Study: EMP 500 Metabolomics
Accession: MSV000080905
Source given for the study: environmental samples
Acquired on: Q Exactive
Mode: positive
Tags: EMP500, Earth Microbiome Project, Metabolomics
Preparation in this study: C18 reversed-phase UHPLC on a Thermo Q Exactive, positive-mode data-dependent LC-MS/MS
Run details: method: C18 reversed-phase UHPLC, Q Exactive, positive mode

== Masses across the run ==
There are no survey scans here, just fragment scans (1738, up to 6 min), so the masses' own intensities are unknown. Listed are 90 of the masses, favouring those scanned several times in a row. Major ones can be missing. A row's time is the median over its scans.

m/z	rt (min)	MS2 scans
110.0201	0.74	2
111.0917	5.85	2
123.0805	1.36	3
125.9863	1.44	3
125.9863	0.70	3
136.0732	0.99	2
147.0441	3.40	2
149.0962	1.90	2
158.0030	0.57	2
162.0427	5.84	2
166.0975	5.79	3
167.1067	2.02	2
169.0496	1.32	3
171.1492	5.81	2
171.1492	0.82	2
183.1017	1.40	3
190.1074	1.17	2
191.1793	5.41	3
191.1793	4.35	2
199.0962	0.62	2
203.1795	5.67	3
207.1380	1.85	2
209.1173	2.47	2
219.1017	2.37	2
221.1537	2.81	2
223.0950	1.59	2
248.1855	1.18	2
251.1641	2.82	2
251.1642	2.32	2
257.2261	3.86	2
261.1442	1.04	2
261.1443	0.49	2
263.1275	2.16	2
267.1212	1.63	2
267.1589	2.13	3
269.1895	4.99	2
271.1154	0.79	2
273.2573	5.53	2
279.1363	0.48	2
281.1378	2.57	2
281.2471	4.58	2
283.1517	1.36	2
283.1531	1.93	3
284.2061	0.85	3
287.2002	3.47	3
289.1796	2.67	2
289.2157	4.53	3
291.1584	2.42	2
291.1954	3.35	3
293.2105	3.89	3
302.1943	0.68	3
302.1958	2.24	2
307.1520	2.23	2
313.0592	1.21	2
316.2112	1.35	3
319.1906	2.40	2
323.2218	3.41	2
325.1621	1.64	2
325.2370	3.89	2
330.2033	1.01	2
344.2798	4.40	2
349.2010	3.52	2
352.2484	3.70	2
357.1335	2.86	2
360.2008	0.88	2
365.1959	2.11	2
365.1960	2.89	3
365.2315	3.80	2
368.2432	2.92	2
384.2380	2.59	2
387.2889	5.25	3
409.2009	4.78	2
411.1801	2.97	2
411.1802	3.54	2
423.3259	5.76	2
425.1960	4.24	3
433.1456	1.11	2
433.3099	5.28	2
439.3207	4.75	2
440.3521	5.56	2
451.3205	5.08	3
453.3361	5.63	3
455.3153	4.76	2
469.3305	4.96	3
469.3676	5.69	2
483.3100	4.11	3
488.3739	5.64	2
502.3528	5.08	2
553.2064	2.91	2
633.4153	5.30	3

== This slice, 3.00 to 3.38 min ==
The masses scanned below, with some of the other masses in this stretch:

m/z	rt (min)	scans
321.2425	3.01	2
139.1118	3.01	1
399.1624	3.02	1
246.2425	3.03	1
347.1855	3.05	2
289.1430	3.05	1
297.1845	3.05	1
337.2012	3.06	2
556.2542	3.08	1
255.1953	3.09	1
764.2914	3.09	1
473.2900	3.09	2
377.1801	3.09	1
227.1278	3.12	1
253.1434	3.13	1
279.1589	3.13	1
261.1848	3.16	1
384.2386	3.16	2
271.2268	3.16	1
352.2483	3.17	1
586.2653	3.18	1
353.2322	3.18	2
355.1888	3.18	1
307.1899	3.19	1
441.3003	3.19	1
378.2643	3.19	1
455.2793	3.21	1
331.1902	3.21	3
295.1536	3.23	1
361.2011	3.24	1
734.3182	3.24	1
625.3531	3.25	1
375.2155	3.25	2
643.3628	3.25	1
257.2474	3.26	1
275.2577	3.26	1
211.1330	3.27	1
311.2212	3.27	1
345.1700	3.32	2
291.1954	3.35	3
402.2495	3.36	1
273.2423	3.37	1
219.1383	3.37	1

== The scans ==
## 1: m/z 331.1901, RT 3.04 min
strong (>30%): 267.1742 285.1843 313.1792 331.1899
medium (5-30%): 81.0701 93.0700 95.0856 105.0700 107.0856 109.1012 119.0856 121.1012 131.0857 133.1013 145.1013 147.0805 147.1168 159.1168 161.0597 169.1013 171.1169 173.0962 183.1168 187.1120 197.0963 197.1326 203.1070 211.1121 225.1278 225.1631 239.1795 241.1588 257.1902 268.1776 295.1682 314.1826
The ion is C20H27O4+. Estimated probability 1.00.
Assigned peaks:
  331.1899: C20H27O4+ precursor
  313.1792: C20H25O3+ (H2O lost)
  295.1682: C20H23O2+ (2 H2O lost)
  285.1843: C19H25O2+ (CH2O2 lost)
  267.1742: C19H23O+ (CH2O2 + H2O lost)
  257.1902: C18H25O+ (C2H2O3 lost)
  241.1588: C17H21O+ (C3H6O3 lost)
  239.1795: C18H23+ (C2H4O4 lost)
  225.1631: C17H21+
  225.1278: C16H17O+
  211.1121: C15H15O+
  203.1070: C13H15O2+
  197.1326: C15H17+
  197.0963: C14H13O+
  187.1120: C13H15O+
  183.1168: C14H15+
  173.0962: C12H13O+
  171.1169: C13H15+
  169.1013: C13H13+
  161.0597: C10H9O2+
  147.0805: C10H11O+
  119.0856: C9H11+
  109.1012: C8H13+
  107.0856: C8H11+
  105.0700: C8H9+
  95.0856: C7H11+
  93.0700: C7H9+
  81.0701: C6H9+

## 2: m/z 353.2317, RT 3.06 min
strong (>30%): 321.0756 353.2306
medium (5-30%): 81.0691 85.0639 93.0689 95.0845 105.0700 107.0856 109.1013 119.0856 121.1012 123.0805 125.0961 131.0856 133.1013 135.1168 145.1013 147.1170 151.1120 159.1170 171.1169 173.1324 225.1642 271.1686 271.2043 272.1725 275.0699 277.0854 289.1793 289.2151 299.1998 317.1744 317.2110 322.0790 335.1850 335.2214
The ion is C20H33O5+.

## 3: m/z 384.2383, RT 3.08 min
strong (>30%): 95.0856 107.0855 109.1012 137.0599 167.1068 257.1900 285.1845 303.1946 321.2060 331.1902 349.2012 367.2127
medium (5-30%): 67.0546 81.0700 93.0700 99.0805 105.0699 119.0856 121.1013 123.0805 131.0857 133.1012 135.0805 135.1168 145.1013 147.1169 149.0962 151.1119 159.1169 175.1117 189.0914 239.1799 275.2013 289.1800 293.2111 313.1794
Likely formula C20H30O6 ([M+NH4]+, ion C20H34NO6+). Estimated probability 0.97.
Assigned peaks:
  367.2127: C20H31O6+ (NH3 lost)
  349.2012: C20H29O5+ (H2O + NH3 lost)
  331.1902: C20H27O4+ (2 H2O + NH3 lost)
  321.2060: C19H29O4+ (CH5NO2 lost)
  313.1794: C20H25O3+
  303.1946: C19H27O3+
  293.2111: C18H29O3+ (C2H5NO3 lost)
  289.1800: C18H25O3+
  285.1845: C19H25O2+
  275.2013: C18H27O2+
  257.1900: C18H25O+
  239.1799: C18H23+
  189.0914: C12H13O2+
  175.1117: C12H15O+
  167.1068: C10H15O2+
  151.1119: C10H15O+
  149.0962: C10H13O+
  137.0599: C8H9O2+
  135.0805: C9H11O+
  123.0805: C8H11O+
  119.0856: C9H11+
  109.1012: C8H13+
  107.0855: C8H11+
  105.0699: C8H9+
  99.0805: C6H11O+
  95.0856: C7H11+
  93.0700: C7H9+
  81.0700: C6H9+
  67.0546: C5H7+

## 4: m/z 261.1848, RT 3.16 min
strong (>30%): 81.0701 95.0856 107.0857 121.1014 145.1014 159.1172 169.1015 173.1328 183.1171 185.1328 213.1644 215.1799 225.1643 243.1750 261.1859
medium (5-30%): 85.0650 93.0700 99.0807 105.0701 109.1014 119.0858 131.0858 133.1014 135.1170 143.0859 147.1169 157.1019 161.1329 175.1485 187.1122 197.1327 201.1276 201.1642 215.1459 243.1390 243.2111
Precursor loses H2O to 243.1750, 2 H2O to 225.1643, CH2O2 to 215.1799, C2H4O2 to 201.1642. Small ions: 161.1329 C12H17+, 157.1019 C12H13+, 143.0859 C11H11+, 119.0858 C9H11+, 109.1014 C8H13+, 107.0857 C8H11+, 105.0701 C8H9+, 99.0807 C6H11O+, 95.0856 C7H11+, 93.0700 C7H9+, 85.0650 C5H9O+, 81.0701 C6H9+.

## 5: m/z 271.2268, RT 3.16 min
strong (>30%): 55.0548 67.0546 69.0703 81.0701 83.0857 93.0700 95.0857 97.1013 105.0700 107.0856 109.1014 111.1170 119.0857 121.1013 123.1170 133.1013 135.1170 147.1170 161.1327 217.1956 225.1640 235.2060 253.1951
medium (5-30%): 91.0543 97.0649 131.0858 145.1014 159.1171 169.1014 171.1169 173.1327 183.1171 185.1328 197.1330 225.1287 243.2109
The ion is C16H31O3+. Estimated probability 1.00.
Assigned peaks:
  235.2060: C16H27O+ (2 H2O lost)
  217.1956: C16H25+ (3 H2O lost)
  119.0857: C9H11+
  111.1170: C8H15+
  109.1014: C8H13+
  107.0856: C8H11+
  105.0700: C8H9+
  97.1013: C7H13+
  97.0649: C6H9O+
  95.0857: C7H11+
  93.0700: C7H9+
  91.0543: C7H7+
  83.0857: C6H11+
  81.0701: C6H9+
  69.0703: C5H9+
  67.0546: C5H7+
  55.0548: C4H7+

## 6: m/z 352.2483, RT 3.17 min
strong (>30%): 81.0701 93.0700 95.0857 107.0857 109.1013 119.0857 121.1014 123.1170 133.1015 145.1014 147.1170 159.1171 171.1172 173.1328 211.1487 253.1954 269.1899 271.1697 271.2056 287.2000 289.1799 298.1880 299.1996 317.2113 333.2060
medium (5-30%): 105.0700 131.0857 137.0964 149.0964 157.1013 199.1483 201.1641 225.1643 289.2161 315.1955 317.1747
Likely formula C20H30O4 ([M+NH4]+, ion C20H34NO4+). Estimated probability 0.96.
Assigned peaks:
  317.2113: C20H29O3+ (H2O + NH3 lost)
  299.1996: C20H27O2+ (2 H2O + NH3 lost)
  289.2161: C19H29O2+ (CH5NO2 lost)
  289.1799: C18H25O3+
  287.2000: C19H27O2+
  271.2056: C19H27O+
  271.1697: C18H23O2+
  269.1899: C19H25O+
  253.1954: C19H25+
  225.1643: C17H21+
  201.1641: C15H21+
  171.1172: C13H15+
  157.1013: C12H13+
  149.0964: C10H13O+
  137.0964: C9H13O+
  119.0857: C9H11+
  109.1013: C8H13+
  107.0857: C8H11+
  105.0700: C8H9+
  95.0857: C7H11+
  93.0700: C7H9+
  81.0701: C6H9+

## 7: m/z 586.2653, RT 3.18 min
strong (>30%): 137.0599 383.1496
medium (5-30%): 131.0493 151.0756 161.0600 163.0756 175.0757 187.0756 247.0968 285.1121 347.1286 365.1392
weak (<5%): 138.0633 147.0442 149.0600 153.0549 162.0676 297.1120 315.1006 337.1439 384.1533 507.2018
Ranked ion formulas (unconfirmed): C31H40NO10+ 0.63. Under C31H40NO10+: fragments: 507.2018 C29H31O8+, 383.1496 C22H23O6+, 365.1392 C22H21O5+, 347.1286 C22H19O4+, 285.1121 C17H17O4+, 247.0968 C14H15O4+, 187.0756 C12H11O2+, 175.0757 C11H11O2+, 163.0756 C10H11O2+, 161.0600 C10H9O2+, 151.0756 C9H11O2+, 137.0599 C8H9O2+, 131.0493 C9H7O+.

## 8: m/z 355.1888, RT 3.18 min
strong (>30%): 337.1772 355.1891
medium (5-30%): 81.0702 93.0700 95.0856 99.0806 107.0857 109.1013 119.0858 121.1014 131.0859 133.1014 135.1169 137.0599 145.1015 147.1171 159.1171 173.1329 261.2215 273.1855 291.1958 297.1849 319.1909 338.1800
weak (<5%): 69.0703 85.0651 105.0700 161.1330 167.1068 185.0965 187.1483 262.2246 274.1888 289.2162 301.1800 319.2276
Likely formula C20H28O4 ([M+Na]+, ion C20H28NaO4+). Estimated probability 0.80.
Assigned peaks:
  355.1891: C20H28NaO4+ precursor
  337.1772: C20H26NaO3+ (H2O lost)
  319.1909: C19H27O4+ (CHNa lost)
  301.1800: C19H25O3+ (CH3NaO lost)
  297.1849: C20H25O2+
  291.1958: C18H27O3+ (C2HNaO lost)
  273.1855: C18H25O2+ (C2H3NaO2 lost)
  185.0965: C13H13O+
  167.1068: C10H15O2+
  137.0599: C8H9O2+
  119.0858: C9H11+
  109.1013: C8H13+
  107.0857: C8H11+
  105.0700: C8H9+
  99.0806: C6H11O+
  95.0856: C7H11+
  93.0700: C7H9+
  81.0702: C6H9+

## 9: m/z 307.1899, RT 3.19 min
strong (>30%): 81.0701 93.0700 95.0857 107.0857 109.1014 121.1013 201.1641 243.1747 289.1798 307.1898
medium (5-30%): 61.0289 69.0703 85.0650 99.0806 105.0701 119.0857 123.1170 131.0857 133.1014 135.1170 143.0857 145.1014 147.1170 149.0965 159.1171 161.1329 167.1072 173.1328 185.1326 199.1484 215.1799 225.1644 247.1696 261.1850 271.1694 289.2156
The ion is C18H27O4+. Estimated probability 1.00.
Assigned peaks:
  307.1898: C18H27O4+ precursor
  289.1798: C18H25O3+ (H2O lost)
  271.1694: C18H23O2+ (2 H2O lost)
  261.1850: C17H25O2+ (CH2O2 lost)
  247.1696: C16H23O2+ (C2H4O2 lost)
  243.1747: C17H23O+ (CH2O2 + H2O lost)
  225.1644: C17H21+
  215.1799: C16H23+ (C2H4O4 lost)
  201.1641: C15H21+
  199.1484: C15H19+
  185.1326: C14H17+
  167.1072: C10H15O2+
  161.1329: C12H17+
  149.0965: C10H13O+
  143.0857: C11H11+
  119.0857: C9H11+
  109.1014: C8H13+
  107.0857: C8H11+
  105.0701: C8H9+
  99.0806: C6H11O+
  95.0857: C7H11+
  93.0700: C7H9+
  85.0650: C5H9O+
  81.0701: C6H9+
  69.0703: C5H9+
  61.0289: C2H5O2+

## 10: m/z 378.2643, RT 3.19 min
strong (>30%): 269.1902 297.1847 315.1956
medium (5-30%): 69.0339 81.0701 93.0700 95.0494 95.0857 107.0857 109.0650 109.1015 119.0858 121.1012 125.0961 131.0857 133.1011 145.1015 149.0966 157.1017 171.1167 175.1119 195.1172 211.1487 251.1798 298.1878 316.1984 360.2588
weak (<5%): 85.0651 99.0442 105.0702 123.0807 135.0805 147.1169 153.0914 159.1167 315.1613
Likely formula C22H32O4 ([M+NH4]+, ion C22H36NO4+). Estimated probability 0.86.
Assigned peaks:
  315.1956: C20H27O3+
  297.1847: C20H25O2+
  269.1902: C19H25O+
  251.1798: C19H23+
  195.1172: C15H15+
  175.1119: C12H15O+
  171.1167: C13H15+
  157.1017: C12H13+
  153.0914: C9H13O2+
  149.0966: C10H13O+
  135.0805: C9H11O+
  125.0961: C8H13O+
  123.0807: C8H11O+
  119.0858: C9H11+
  109.1015: C8H13+
  109.0650: C7H9O+
  107.0857: C8H11+
  105.0702: C8H9+
  99.0442: C5H7O2+
  95.0857: C7H11+
  95.0494: C6H7O+
  93.0700: C7H9+
  85.0651: C5H9O+
  81.0701: C6H9+
  69.0339: C4H5O+

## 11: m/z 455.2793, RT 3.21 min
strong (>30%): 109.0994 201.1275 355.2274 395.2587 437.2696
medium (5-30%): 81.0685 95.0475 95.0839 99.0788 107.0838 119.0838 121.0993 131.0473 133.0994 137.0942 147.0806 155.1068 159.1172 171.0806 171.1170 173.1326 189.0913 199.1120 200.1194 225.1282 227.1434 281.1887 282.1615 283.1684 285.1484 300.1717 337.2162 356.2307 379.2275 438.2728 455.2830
Best ion formula, uncertain: C28H39O5+. Estimated probability 0.70.
Assigned peaks:
  455.2830: C28H39O5+ precursor
  437.2696: C28H37O4+ (H2O lost)
  395.2587: C26H35O3+ (C2H4O2 lost)
  379.2275: C25H31O3+ (C3H8O2 lost)
  355.2274: C23H31O3+
  337.2162: C23H29O2+
  300.1717: C19H24O3+•
  285.1484: C18H21O3+
  283.1684: C19H23O2+
  282.1615: C19H22O2+•
  281.1887: C20H25O+
  227.1434: C16H19O+
  225.1282: C16H17O+
  201.1275: C14H17O+
  200.1194: C14H16O+•
  199.1120: C14H15O+
  189.0913: C12H13O2+
  171.1170: C13H15+
  171.0806: C12H11O+
  155.1068: C9H15O2+
  147.0806: C10H11O+

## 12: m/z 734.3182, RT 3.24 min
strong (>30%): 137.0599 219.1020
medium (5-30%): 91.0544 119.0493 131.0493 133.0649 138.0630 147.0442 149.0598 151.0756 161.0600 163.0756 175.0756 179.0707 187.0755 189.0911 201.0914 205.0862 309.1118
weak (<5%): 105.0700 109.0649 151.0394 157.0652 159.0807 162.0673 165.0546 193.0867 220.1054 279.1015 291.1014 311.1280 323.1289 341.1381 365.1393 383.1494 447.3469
Small ions: 91.0544 C7H7+. Ranked ion formulas (unconfirmed): C40H48NO12+ 0.34.

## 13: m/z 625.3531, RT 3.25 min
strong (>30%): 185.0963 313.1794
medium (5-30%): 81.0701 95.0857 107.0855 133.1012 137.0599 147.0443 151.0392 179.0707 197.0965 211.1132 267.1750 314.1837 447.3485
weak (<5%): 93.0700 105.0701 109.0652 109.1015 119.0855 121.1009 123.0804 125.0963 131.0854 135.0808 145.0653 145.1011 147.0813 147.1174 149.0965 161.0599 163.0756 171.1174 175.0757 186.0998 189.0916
Best ion formula, uncertain: C40H49O6+. Another ion of the same compound would help confirm this. Estimated probability 0.78.
Assigned peaks:
  313.1794: C20H25O3+
  267.1750: C19H23O+
  197.0965: C14H13O+
  185.0963: C13H13O+
  179.0707: C10H11O3+
  175.0757: C11H11O2+
  163.0756: C10H11O2+
  151.0392: C8H7O3+
  147.0443: C9H7O2+
  137.0599: C8H9O2+
  109.1015: C8H13+
  107.0855: C8H11+
  95.0857: C7H11+
  93.0700: C7H9+
  81.0701: C6H9+

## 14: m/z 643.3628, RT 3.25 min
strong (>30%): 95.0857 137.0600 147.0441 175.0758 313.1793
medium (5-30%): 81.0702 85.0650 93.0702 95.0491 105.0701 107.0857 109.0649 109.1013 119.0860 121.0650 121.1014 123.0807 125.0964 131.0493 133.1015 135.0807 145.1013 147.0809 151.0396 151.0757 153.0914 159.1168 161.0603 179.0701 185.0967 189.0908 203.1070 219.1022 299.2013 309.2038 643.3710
Small ions: 135.0807 C9H11O+, 125.0964 C8H13O+, 123.0807 C8H11O+, 121.0650 C8H9O+, 119.0860 C9H11+, 109.1013 C8H13+, 109.0649 C7H9O+, 107.0857 C8H11+, 105.0701 C8H9+, 95.0857 C7H11+, 93.0702 C7H9+, 85.0650 C5H9O+, 81.0702 C6H9+. Ranked ion formulas (unconfirmed): C40H51O7+ 0.42.

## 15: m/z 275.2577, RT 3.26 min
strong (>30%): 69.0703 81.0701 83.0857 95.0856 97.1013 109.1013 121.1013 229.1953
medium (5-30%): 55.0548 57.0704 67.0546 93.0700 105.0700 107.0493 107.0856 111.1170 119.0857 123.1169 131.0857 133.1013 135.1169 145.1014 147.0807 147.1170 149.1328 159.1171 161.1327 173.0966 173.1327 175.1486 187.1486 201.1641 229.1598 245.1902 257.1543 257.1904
Likely formula C16H34O3 ([M+H]+, ion C16H35O3+). Estimated probability 0.89.
Assigned peaks:
  149.1328: C11H17+
  111.1170: C8H15+
  109.1013: C8H13+
  107.0856: C8H11+
  97.1013: C7H13+
  95.0856: C7H11+
  93.0700: C7H9+
  83.0857: C6H11+
  81.0701: C6H9+
  69.0703: C5H9+
  67.0546: C5H7+
  57.0704: C4H9+
  55.0548: C4H7+

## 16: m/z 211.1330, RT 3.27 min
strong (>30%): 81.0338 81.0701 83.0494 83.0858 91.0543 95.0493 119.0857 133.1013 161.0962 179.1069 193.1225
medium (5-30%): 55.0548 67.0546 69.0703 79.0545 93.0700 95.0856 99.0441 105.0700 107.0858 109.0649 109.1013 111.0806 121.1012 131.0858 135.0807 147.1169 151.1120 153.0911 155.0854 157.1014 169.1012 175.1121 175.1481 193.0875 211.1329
The ion is C12H19O3+. Estimated probability 1.00.
Assigned peaks:
  211.1329: C12H19O3+ precursor
  193.1225: C12H17O2+ (H2O lost)
  179.1069: C11H15O2+ (CH4O lost)
  175.1121: C12H15O+ (2 H2O lost)
  161.0962: C11H13O+
  157.1014: C12H13+ (3 H2O lost)
  153.0911: C9H13O2+ (C3H6O lost)
  151.1120: C10H15O+ (C2H4O2 lost)
  135.0807: C9H11O+ (C3H8O2 lost)
  119.0857: C9H11+ (C3H8O3 lost)
  111.0806: C7H11O+
  109.1013: C8H13+
  109.0649: C7H9O+
  107.0858: C8H11+
  105.0700: C8H9+
  99.0441: C5H7O2+
  95.0856: C7H11+
  95.0493: C6H7O+
  93.0700: C7H9+
  91.0543: C7H7+
  83.0858: C6H11+
  83.0494: C5H7O+
  81.0701: C6H9+
  81.0338: C5H5O+
  79.0545: C6H7+
  69.0703: C5H9+
  67.0546: C5H7+
  55.0548: C4H7+

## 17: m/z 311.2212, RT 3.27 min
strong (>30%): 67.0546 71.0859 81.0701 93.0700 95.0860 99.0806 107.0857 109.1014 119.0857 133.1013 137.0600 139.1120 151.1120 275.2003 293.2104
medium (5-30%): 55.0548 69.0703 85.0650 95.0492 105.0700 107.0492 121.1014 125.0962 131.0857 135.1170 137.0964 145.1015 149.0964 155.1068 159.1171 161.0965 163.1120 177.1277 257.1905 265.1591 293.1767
The ion is C18H31O4+. Estimated probability 1.00.
Assigned peaks:
  293.2104: C18H29O3+ (H2O lost)
  275.2003: C18H27O2+ (2 H2O lost)
  257.1905: C18H25O+ (3 H2O lost)
  177.1277: C12H17O+
  163.1120: C11H15O+
  161.0965: C11H13O+
  155.1068: C9H15O2+
  151.1120: C10H15O+
  149.0964: C10H13O+
  139.1120: C9H15O+
  137.0964: C9H13O+
  137.0600: C8H9O2+
  125.0962: C8H13O+
  119.0857: C9H11+
  109.1014: C8H13+
  107.0857: C8H11+
  107.0492: C7H7O+
  105.0700: C8H9+
  99.0806: C6H11O+
  95.0860: C7H11+
  95.0492: C6H7O+
  93.0700: C7H9+
  85.0650: C5H9O+
  81.0701: C6H9+
  71.0859: C5H11+
  69.0703: C5H9+
  67.0546: C5H7+
  55.0548: C4H7+

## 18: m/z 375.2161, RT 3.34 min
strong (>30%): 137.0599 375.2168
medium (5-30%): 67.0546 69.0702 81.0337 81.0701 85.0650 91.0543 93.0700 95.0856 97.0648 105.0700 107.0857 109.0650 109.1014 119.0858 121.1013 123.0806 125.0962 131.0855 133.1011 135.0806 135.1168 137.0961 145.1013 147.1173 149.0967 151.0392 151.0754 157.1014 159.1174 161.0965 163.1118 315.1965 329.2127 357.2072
Best ion formula, uncertain: C20H32NaO5+. Estimated probability 0.53.
Assigned peaks:
  375.2168: C20H32NaO5+ precursor
  315.1965: C20H27O3+
  163.1118: C11H15O+
  161.0965: C11H13O+
  157.1014: C12H13+
  151.0754: C9H11O2+
  151.0392: C8H7O3+
  149.0967: C10H13O+
  137.0961: C9H13O+
  137.0599: C8H9O2+
  135.0806: C9H11O+
  125.0962: C8H13O+
  123.0806: C8H11O+
  119.0858: C9H11+
  109.1014: C8H13+
  109.0650: C7H9O+
  107.0857: C8H11+
  105.0700: C8H9+
  97.0648: C6H9O+
  95.0856: C7H11+
  93.0700: C7H9+
  91.0543: C7H7+
  85.0650: C5H9O+
  81.0701: C6H9+
  81.0337: C5H5O+
  69.0702: C5H9+
  67.0546: C5H7+

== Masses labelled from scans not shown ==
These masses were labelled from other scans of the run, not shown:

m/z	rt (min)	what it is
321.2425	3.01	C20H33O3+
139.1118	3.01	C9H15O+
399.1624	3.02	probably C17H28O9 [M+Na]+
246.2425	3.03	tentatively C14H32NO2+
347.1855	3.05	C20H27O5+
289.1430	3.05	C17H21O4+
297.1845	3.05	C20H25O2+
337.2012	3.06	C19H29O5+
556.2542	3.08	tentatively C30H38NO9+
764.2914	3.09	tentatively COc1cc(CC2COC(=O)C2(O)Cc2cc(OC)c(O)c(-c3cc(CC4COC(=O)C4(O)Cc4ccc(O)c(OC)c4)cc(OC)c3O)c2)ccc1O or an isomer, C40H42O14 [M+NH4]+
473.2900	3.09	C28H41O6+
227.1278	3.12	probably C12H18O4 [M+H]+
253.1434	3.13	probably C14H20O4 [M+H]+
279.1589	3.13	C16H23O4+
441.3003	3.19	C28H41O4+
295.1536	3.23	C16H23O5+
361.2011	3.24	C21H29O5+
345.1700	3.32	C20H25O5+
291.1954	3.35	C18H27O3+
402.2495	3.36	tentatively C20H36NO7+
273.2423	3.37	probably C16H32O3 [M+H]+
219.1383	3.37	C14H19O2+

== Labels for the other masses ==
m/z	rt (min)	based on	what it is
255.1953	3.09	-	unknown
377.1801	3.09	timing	probably [M+H]+ of the molecule that gives 399.1624 (C17H28O9)
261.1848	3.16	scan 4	unknown
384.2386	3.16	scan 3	probably C20H30O6 [M+NH4]+
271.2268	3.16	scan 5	C16H31O3+
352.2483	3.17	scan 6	probably C20H30O4 [M+NH4]+
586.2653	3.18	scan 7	unknown
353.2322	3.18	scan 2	probably C20H33O5+
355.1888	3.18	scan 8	probably C20H28O4 [M+Na]+
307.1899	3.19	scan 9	C18H27O4+
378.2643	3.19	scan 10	probably C22H32O4 [M+NH4]+
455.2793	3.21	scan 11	tentatively C28H39O5+
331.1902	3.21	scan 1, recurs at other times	C20H27O4+ (perhaps background, or a peak's tail)
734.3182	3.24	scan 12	unknown
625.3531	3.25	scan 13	tentatively C40H49O6+
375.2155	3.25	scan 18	tentatively C20H32NaO5+
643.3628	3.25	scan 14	unknown
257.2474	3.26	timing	probably [M+H-H2O]+ of the molecule that gives 275.2577 (C16H34O3)
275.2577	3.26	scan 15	probably C16H34O3 [M+H]+
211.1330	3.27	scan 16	C12H19O3+
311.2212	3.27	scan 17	C18H31O4+

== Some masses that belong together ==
- At 3.02 min, 2 masses probably come from one molecule, C17H28O9: 399.1624 [M+Na]+ and 377.1801 [M+H]+.
- At 3.26 min, 2 masses probably come from one molecule, C16H34O3: 275.2577 [M+H]+ and 257.2474 [M+H-H2O]+.